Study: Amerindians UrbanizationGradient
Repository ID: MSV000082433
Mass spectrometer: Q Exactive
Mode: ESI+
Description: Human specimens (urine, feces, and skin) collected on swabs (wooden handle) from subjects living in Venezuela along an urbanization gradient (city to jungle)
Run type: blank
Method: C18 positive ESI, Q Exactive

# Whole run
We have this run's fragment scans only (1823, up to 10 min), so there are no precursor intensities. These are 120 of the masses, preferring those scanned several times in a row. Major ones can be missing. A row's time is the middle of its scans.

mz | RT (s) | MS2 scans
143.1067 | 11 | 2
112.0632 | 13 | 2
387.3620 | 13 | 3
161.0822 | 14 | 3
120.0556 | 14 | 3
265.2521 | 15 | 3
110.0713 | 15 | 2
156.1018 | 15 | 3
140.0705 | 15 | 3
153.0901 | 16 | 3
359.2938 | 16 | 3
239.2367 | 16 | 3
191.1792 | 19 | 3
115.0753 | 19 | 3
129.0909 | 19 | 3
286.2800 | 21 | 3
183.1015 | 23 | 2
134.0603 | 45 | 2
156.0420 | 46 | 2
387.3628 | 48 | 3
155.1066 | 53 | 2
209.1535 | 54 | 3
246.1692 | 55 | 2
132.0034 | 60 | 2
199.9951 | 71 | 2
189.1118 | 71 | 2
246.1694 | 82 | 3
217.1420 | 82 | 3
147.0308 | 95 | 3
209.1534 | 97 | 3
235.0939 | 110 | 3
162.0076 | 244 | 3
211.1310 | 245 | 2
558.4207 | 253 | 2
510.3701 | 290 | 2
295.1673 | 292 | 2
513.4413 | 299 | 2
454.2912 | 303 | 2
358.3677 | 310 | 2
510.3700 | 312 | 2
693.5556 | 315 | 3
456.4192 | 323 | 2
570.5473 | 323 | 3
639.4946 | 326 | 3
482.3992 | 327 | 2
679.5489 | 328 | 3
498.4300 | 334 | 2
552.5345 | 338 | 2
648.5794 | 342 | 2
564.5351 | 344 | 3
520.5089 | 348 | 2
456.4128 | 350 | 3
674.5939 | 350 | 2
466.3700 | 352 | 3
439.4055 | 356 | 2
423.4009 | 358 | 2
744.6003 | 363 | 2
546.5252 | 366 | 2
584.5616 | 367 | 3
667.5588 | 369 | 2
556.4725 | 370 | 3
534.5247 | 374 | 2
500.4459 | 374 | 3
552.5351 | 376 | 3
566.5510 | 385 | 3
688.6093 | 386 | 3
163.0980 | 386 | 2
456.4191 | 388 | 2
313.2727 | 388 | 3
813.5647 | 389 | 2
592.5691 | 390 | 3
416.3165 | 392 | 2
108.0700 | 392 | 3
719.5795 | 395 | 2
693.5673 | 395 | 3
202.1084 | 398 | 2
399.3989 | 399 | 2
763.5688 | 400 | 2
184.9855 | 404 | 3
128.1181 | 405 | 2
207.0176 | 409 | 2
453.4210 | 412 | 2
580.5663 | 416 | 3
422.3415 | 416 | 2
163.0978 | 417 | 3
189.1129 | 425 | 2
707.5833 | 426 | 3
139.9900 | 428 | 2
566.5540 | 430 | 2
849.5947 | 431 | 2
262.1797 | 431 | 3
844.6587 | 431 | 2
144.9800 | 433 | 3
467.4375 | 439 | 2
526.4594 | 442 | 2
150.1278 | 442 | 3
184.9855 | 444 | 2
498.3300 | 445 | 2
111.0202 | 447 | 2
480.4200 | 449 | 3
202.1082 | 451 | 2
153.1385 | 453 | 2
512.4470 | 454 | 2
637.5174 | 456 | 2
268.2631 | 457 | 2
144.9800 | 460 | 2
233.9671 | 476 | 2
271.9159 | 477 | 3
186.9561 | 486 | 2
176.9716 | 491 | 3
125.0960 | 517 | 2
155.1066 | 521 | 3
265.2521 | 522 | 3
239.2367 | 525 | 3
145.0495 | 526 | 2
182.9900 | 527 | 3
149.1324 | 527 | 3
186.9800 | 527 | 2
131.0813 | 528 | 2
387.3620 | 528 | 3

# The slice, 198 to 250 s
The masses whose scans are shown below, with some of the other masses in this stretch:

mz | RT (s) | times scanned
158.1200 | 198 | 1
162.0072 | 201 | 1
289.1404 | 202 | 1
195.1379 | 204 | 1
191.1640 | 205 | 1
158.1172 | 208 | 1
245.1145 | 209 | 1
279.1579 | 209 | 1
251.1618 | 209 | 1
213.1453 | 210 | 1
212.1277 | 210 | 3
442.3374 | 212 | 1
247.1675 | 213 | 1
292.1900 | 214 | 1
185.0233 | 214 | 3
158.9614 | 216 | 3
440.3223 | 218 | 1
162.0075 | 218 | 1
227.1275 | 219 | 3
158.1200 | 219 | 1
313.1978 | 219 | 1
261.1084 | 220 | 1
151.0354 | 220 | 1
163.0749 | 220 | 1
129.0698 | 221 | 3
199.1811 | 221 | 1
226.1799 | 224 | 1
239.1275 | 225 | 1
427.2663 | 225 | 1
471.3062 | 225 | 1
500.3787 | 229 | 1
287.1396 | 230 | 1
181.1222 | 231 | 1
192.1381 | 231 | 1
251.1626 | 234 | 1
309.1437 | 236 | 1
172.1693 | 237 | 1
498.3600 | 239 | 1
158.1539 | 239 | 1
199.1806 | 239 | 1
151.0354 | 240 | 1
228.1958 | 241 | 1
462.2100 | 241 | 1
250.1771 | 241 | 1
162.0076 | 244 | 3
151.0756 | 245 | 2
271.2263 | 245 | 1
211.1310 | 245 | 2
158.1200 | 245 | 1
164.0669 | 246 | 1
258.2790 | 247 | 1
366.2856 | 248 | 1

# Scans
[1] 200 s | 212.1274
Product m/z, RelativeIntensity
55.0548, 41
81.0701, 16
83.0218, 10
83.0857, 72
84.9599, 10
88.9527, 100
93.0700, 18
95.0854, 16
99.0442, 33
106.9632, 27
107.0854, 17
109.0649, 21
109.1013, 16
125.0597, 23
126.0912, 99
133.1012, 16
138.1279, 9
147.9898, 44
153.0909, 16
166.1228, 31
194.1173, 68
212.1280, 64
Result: Tentative composition C11H18NO3+.
Annotated peaks: 55.0548 C4H7+ (C7H11NO3 lost); 81.0701 C6H9+ (C5H9NO3 lost); 83.0857 C6H11+ (C5H7NO3 lost); 93.0700 C7H9+ (C4H9NO3 lost); 95.0854 C7H11+ (C4H7NO3 lost); 99.0442 C5H7O2+ (C6H11NO lost); 107.0854 C8H11+ (C3H7NO3 lost); 109.0649 C7H9O+ (C4H9NO2 lost); 109.1013 C8H13+ (C3H5NO3 lost); 125.0597 C7H9O2+ (C4H9NO lost); 126.0912 C7H12NO+ (C4H6O2 lost); 133.1012 C10H13+ (CH5NO3 lost); 138.1279 C9H16N+ (C2H2O3 lost); 153.0909 C9H13O2+ (C2H5NO lost); 166.1228 C10H16NO+ (CH2O2 lost); 194.1173 C11H16NO2+ (H2O lost); 212.1280 C11H18NO3+ precursor

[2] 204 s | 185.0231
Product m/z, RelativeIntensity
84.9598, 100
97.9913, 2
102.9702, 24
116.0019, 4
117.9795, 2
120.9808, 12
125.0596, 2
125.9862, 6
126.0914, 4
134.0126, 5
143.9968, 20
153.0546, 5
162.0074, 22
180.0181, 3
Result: Likely calcium adduct ion: CaC5H9N2O3+.

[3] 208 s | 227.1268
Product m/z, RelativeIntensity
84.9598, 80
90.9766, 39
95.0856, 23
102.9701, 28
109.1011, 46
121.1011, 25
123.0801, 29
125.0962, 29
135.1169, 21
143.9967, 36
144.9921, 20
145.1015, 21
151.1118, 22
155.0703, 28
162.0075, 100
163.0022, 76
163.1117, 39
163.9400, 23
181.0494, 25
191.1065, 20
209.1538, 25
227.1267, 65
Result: Ion formula C12H19O4+; adduct and structure open. A better scan would help confirm this.

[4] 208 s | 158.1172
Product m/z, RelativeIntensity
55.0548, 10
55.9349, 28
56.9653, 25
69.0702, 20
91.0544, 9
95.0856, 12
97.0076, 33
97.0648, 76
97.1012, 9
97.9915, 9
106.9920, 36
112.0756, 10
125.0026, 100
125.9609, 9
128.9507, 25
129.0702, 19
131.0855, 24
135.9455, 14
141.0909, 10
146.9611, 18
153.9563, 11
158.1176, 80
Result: Tentative composition C8H16NO2+. A better scan would help confirm this. Much of the strong signal is not assigned to this ion.

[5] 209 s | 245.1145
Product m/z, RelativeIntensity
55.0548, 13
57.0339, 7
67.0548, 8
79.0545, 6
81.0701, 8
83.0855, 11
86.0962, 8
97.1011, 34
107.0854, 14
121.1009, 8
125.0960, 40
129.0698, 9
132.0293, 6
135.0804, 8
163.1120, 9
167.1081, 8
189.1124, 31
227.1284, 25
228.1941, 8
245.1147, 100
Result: Low-mass fragments fit 163.1120 C11H15O+, 121.1009 C9H13+, 107.0854 C8H11+, 97.1011 C7H13+, 86.0962 C5H12N+, 83.0855 C6H11+, 81.0701 C6H9+, 79.0545 C6H7+, 67.0548 C5H7+, 57.0339 C3H5O+, 55.0548 C4H7+. Commonly read as 86.0962 (leucine or isoleucine immonium), though other structures fit.

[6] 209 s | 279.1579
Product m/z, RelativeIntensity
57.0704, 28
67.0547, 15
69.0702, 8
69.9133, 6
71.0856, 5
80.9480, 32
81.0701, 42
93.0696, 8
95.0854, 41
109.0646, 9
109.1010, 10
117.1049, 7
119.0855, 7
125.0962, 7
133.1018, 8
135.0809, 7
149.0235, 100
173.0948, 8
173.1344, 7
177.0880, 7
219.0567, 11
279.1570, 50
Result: Low-mass fragments fit 135.0809 C9H11O+, 133.1018 C10H13+, 119.0855 C9H11+, 109.1010 C8H13+, 95.0854 C7H11+, 93.0696 C7H9+, 81.0701 C6H9+, 71.0856 C5H11+, 69.0702 C5H9+, 67.0547 C5H7+, 57.0704 C4H9+. Ranked ion formulas (unconfirmed): C16H23O4+ 0.28. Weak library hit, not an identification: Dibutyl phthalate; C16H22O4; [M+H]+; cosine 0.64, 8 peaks.

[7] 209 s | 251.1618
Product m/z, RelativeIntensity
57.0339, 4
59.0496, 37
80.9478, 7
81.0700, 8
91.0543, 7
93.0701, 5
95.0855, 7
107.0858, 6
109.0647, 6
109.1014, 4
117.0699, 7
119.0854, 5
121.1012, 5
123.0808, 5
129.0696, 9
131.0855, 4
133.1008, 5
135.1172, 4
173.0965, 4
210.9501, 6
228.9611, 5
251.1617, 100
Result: Low-mass fragments fit 109.1014 C8H13+, 95.0855 C7H11+, 81.0700 C6H9+, 59.0496 C3H7O+, 57.0339 C3H5O+.

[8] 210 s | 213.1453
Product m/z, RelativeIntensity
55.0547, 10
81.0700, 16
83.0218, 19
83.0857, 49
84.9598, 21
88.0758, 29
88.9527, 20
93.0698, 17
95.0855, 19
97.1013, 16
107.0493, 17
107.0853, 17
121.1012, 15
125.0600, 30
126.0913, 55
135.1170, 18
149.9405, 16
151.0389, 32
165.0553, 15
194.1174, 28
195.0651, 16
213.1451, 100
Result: Tentative composition C10H22NaO3+. This ion alone may not settle the call.

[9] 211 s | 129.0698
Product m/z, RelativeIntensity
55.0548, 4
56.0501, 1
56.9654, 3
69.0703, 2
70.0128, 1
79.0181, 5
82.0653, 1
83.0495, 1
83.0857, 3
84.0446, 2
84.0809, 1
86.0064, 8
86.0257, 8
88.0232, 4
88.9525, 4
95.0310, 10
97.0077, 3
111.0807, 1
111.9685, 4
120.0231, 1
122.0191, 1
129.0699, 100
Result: Low-mass fragments fit 55.0548 C4H7+.

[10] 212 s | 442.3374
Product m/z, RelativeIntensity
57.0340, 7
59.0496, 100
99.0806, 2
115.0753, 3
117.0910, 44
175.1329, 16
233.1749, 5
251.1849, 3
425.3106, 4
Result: Likely PPG (7), CC(O)COC(C)COC(C)COC(C)COC(C)COC(C)COC(C)CO (C21H44O8, [M+NH4]+). Likely class: Organooxygen compounds.
Possible structures for C21H44O8 [M+NH4]+ (probability): PPG (7), CC(O)COC(C)COC(C)COC(C)COC(C)COC(C)COC(C)CO: 0.86; CC(O)COCC(C)OCC(C)OCC(C)OCC(C)OCC(C)OCC(C)O: 0.03; none of these: 0.11
Annotated peaks: 57.0340 C3H5O+; 59.0496 C3H7O+; 117.0910 C6H13O2+; 175.1329 C9H19O3+; 233.1749 C12H25O4+

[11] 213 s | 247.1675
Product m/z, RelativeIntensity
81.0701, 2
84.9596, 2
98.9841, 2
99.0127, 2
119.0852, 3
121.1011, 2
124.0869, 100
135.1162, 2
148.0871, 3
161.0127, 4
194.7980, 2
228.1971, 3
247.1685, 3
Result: Tentative composition C16H23O2+. A better scan would help confirm this.

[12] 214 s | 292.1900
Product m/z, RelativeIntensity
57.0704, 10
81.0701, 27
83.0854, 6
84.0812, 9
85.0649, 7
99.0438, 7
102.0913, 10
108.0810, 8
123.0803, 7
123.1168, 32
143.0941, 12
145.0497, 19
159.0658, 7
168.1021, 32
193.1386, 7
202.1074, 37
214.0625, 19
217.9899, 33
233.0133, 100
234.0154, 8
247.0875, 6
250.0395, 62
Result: Tentative composition C17H26NO3+. A better scan would help confirm this. Much of the strong signal is not assigned to this ion.

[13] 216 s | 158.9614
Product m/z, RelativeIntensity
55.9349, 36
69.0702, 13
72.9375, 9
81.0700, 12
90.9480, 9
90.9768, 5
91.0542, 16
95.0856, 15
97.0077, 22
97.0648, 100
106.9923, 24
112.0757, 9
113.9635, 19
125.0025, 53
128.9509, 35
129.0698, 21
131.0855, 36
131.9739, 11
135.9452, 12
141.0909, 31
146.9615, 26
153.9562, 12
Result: Reads as salt cluster ion.

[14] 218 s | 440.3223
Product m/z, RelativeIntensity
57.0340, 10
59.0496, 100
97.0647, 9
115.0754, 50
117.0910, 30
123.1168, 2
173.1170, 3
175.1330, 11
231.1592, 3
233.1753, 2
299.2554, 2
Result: C21H46NO8+; most likely C21H42O8 as [M+NH4]+. No structure assigned. Likely class: Organooxygen compounds.
Possible structures for C21H42O8 [M+NH4]+ (probability): CC(O)COC(C)COC(C)COC(C)COC(C)COC(C)COCC1CO1 (in silico): 0.10; CC(=O)COC(C)COC(C)COC(C)COC(C)COC(C)COC(C)CO (in silico): 0.03; none of these: 0.87
Annotated peaks: 57.0340 C3H5O+; 59.0496 C3H7O+; 97.0647 C6H9O+; 115.0754 C6H11O2+; 117.0910 C6H13O2+; 175.1330 C9H19O3+

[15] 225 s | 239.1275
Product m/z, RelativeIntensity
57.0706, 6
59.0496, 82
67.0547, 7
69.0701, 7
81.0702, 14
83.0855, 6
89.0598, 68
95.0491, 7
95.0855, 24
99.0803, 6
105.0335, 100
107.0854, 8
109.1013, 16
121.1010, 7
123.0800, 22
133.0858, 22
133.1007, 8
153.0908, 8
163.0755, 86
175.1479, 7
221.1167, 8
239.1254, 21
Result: C13H19O4+; most likely C13H18O4 as [M+H]+. No structure assigned. Likely class: Benzene and substituted derivatives.
Annotated peaks: 57.0706 C4H9+ (C9H10O4 lost); 59.0496 C3H7O+ (C10H12O3 lost); 67.0547 C5H7+ (C8H12O4 lost); 69.0701 C5H9+ (C8H10O4 lost); 81.0702 C6H9+ (C7H10O4 lost); 83.0855 C6H11+ (C7H8O4 lost); 89.0598 C4H9O2+ (C9H10O2 lost); 95.0491 C6H7O+ (C7H12O3 lost); 95.0855 C7H11+ (C6H8O4 lost); 99.0803 C6H11O+ (C7H8O3 lost); 105.0335 C7H5O+ (C6H14O3 lost); 107.0854 C8H11+ (C5H8O4 lost); 109.1013 C8H13+ (C5H6O4 lost); 121.1010 C9H13+ (C4H6O4 lost); 123.0800 C8H11O+ (C5H8O3 lost); 133.0858 C6H13O3+ (C7H6O lost); 133.1007 C10H13+ (C3H6O4 lost); 153.0908 C9H13O2+ (C4H6O2 lost); 163.0755 C10H11O2+ (C3H8O2 lost); 221.1167 C13H17O3+ (H2O lost); 239.1254 C13H19O4+ precursor

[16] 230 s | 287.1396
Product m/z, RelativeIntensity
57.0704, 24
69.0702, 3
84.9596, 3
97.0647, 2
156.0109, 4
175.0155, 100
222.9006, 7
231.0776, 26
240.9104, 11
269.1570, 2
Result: C14H24O4P+; most likely C14H23O4P as [M+H]+. No structure assigned.
Annotated peaks: 57.0704 C4H9+; 175.0155 C6H8O4P+ (C8H16 lost); 231.0776 C10H16O4P+ (C4H8 lost)

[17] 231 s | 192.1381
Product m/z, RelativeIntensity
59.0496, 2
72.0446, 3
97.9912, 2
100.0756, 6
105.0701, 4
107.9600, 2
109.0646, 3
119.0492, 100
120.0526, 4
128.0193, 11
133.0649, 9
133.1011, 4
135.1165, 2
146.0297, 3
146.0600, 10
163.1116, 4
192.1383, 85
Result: Ion formula C12H18NO+; adduct and structure open. Likely class: Benzene and substituted derivatives.
Annotated peaks: 100.0756 C5H10NO+ (C7H8 lost); 105.0701 C8H9+ (C4H9NO lost); 119.0492 C8H7O+ (C4H11N lost); 133.0649 C9H9O+ (C3H9N lost); 163.1116 C11H15O+ (CH3N lost); 192.1383 C12H18NO+ precursor

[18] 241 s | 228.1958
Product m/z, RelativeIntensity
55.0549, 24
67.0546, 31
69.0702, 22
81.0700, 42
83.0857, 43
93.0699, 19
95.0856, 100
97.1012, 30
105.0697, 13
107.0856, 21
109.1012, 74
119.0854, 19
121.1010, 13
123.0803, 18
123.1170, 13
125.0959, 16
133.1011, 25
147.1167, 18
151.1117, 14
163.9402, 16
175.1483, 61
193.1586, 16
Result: Ion formula C13H26NO2+; adduct and structure open. Likely class: Fatty Acyls.
Annotated peaks: 55.0549 C4H7+ (C9H19NO2 lost); 67.0546 C5H7+ (C8H19NO2 lost); 69.0702 C5H9+ (C8H17NO2 lost); 81.0700 C6H9+ (C7H17NO2 lost); 83.0857 C6H11+ (C7H15NO2 lost); 93.0699 C7H9+; 95.0856 C7H11+ (C6H15NO2 lost); 97.1012 C7H13+ (C6H13NO2 lost); 105.0697 C8H9+; 107.0856 C8H11+; 109.1012 C8H13+ (C5H13NO2 lost); 119.0854 C9H11+; 121.1010 C9H13+; 123.0803 C8H11O+; 123.1170 C9H15+ (C4H11NO2 lost); 125.0959 C8H13O+ (C5H13NO lost); 133.1011 C10H13+; 147.1167 C11H15+; 151.1117 C10H15O+; 175.1483 C13H19+ (2 H2O + NH3 lost); 193.1586 C13H21O+ (H2O + NH3 lost)

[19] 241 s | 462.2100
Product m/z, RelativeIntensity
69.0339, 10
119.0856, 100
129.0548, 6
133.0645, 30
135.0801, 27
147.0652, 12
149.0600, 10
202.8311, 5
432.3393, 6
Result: C24H32NO8+; most likely C24H28O8 as [M+NH4]+. No structure assigned.
Annotated peaks: 69.0339 C4H5O+; 119.0856 C9H11+; 129.0548 C6H9O3+; 133.0645 C9H9O+; 135.0801 C9H11O+; 147.0652 C6H11O4+; 149.0600 C9H9O2+

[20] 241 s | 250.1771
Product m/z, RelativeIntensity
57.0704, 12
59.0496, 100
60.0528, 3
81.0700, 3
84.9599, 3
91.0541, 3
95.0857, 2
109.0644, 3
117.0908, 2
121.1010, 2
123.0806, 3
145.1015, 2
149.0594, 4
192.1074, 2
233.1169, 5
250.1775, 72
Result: Ion formula C13H25NNaO2+; adduct and structure open. This ion alone may not settle the call.
Annotated peaks: 57.0704 C4H9+ (C9H16NNaO2 lost); 59.0496 C3H7O+ (C10H18NNaO lost); 250.1775 C13H25NNaO2+ precursor

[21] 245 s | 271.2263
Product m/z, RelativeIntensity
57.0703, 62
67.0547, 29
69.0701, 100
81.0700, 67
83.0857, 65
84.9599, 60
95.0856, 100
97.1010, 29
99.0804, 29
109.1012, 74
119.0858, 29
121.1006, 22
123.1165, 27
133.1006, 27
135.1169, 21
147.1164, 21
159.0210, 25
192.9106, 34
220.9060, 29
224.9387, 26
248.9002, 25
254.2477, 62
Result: Ion formula C16H31O3+; adduct and structure open.
Annotated peaks: 57.0703 C4H9+; 67.0547 C5H7+; 69.0701 C5H9+; 81.0700 C6H9+ (C10H22O3 lost); 83.0857 C6H11+ (C10H20O3 lost); 95.0856 C7H11+ (C9H20O3 lost); 97.1010 C7H13+ (C9H18O3 lost); 99.0804 C6H11O+ (C10H20O2 lost); 109.1012 C8H13+ (C8H18O3 lost); 119.0858 C9H11+; 121.1006 C9H13+; 123.1165 C9H15+ (C7H16O3 lost); 133.1006 C10H13+; 135.1169 C10H15+; 147.1164 C11H15+

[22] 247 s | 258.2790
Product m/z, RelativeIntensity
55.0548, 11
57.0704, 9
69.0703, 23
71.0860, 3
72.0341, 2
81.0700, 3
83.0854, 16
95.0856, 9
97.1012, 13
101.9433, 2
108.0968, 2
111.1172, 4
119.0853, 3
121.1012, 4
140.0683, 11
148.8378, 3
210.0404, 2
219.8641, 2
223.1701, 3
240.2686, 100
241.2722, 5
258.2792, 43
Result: C16H36NO+; most likely C16H35NO as [M+H]+. No structure assigned.
Possible structures for C16H35NO [M+H]+ (probability): 1-aminohexadecan-2-ol, CCCCCCCCCCCCCCC(O)CN: 0.22; CCCCCCCCCCCCC(O)CCCN (in silico): 0.03; none of these: 0.75
Annotated peaks: 55.0548 C4H7+; 57.0704 C4H9+; 69.0703 C5H9+; 83.0854 C6H11+; 95.0856 C7H11+; 97.1012 C7H13+; 240.2686 C16H34N+ (H2O lost); 258.2792 C16H36NO+ precursor

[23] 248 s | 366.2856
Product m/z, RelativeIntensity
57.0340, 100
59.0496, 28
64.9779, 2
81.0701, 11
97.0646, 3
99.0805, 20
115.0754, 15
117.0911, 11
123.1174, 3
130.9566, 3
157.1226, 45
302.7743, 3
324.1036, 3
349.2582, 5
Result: C18H40NO6+; most likely C18H36O6 as [M+NH4]+. No structure assigned.
Possible structures for C18H36O6 [M+NH4]+ (probability): C=CCOCC(C)OCC(C)OCC(C)OCC(C)OCC(C)O: 0.38; C=CCOC(C)COC(C)COC(C)COC(C)COC(C)CO: 0.17; CC1COC(C)COC(C)COC(C)COC(C)COC(C)CO1: 0.16; none of these: 0.29
Annotated peaks: 57.0340 C3H5O+; 59.0496 C3H7O+; 81.0701 C6H9+; 99.0805 C6H11O+; 115.0754 C6H11O2+; 117.0911 C6H13O2+; 157.1226 C9H17O2+; 349.2582 C18H37O6+ (NH3 lost)

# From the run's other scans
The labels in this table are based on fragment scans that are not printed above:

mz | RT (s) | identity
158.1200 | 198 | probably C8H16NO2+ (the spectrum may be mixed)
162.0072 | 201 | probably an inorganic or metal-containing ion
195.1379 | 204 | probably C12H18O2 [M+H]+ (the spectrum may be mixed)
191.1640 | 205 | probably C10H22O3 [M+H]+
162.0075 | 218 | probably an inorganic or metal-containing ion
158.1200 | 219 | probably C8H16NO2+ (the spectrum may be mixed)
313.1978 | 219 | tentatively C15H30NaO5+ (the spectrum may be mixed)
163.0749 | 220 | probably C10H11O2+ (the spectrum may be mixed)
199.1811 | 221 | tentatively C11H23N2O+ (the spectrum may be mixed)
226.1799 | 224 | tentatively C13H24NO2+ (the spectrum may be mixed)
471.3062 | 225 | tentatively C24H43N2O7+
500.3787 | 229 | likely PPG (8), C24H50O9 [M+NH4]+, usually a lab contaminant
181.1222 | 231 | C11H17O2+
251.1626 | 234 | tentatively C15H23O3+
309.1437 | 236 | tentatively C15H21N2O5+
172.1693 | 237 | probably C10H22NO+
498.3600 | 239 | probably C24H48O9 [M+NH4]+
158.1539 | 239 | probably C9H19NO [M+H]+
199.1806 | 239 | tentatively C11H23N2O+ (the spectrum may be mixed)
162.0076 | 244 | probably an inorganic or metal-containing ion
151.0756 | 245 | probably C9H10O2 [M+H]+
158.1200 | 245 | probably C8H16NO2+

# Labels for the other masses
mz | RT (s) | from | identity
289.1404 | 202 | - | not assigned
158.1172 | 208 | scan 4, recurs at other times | tentatively C8H16NO2+ (the spectrum may be mixed) (perhaps background, or a peak's tail)
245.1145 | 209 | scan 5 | not assigned
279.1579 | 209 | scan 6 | not assigned
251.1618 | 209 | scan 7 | not assigned
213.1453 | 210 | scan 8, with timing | probably [M+Na]+ of the molecule that gives 191.1640 (C10H22O3)
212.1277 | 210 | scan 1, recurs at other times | tentatively C11H18NO3+ (perhaps background, or a peak's tail)
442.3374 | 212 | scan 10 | likely PPG (7), C21H44O8 [M+NH4]+, usually a lab contaminant
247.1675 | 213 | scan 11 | tentatively C16H23O2+
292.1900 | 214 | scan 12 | tentatively C17H26NO3+ (the spectrum may be mixed)
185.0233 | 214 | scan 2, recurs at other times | probably a calcium adduct ion (perhaps background, or a peak's tail)
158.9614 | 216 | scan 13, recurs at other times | probably a salt cluster ion (perhaps background, or a peak's tail)
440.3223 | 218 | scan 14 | probably C21H42O8 [M+NH4]+
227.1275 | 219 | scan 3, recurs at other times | probably C12H19O4+ (perhaps background, or a peak's tail)
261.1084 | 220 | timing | probably [M+Na]+ of the molecule that gives 239.1275 (C13H18O4)
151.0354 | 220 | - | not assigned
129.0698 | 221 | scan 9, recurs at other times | not assigned (perhaps background, or a peak's tail)
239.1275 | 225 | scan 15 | probably C13H18O4 [M+H]+
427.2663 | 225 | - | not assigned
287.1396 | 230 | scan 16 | probably C14H23O4P [M+H]+
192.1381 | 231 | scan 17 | C12H18NO+
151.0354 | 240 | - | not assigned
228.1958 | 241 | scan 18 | C13H26NO2+
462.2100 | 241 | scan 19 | probably C24H28O8 [M+NH4]+
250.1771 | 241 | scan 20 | probably C13H25NNaO2+
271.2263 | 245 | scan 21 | C16H31O3+
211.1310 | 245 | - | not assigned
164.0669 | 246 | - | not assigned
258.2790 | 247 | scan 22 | probably C16H35NO [M+H]+
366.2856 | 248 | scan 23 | probably C18H36O6 [M+NH4]+

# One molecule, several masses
- At 205 s, 2 masses probably come from one molecule, C10H22O3: 191.1640 [M+H]+ and 213.1453 [M+Na]+.
- At 225 s, 2 masses probably come from one molecule, C13H18O4: 239.1275 [M+H]+ and 261.1084 [M+Na]+.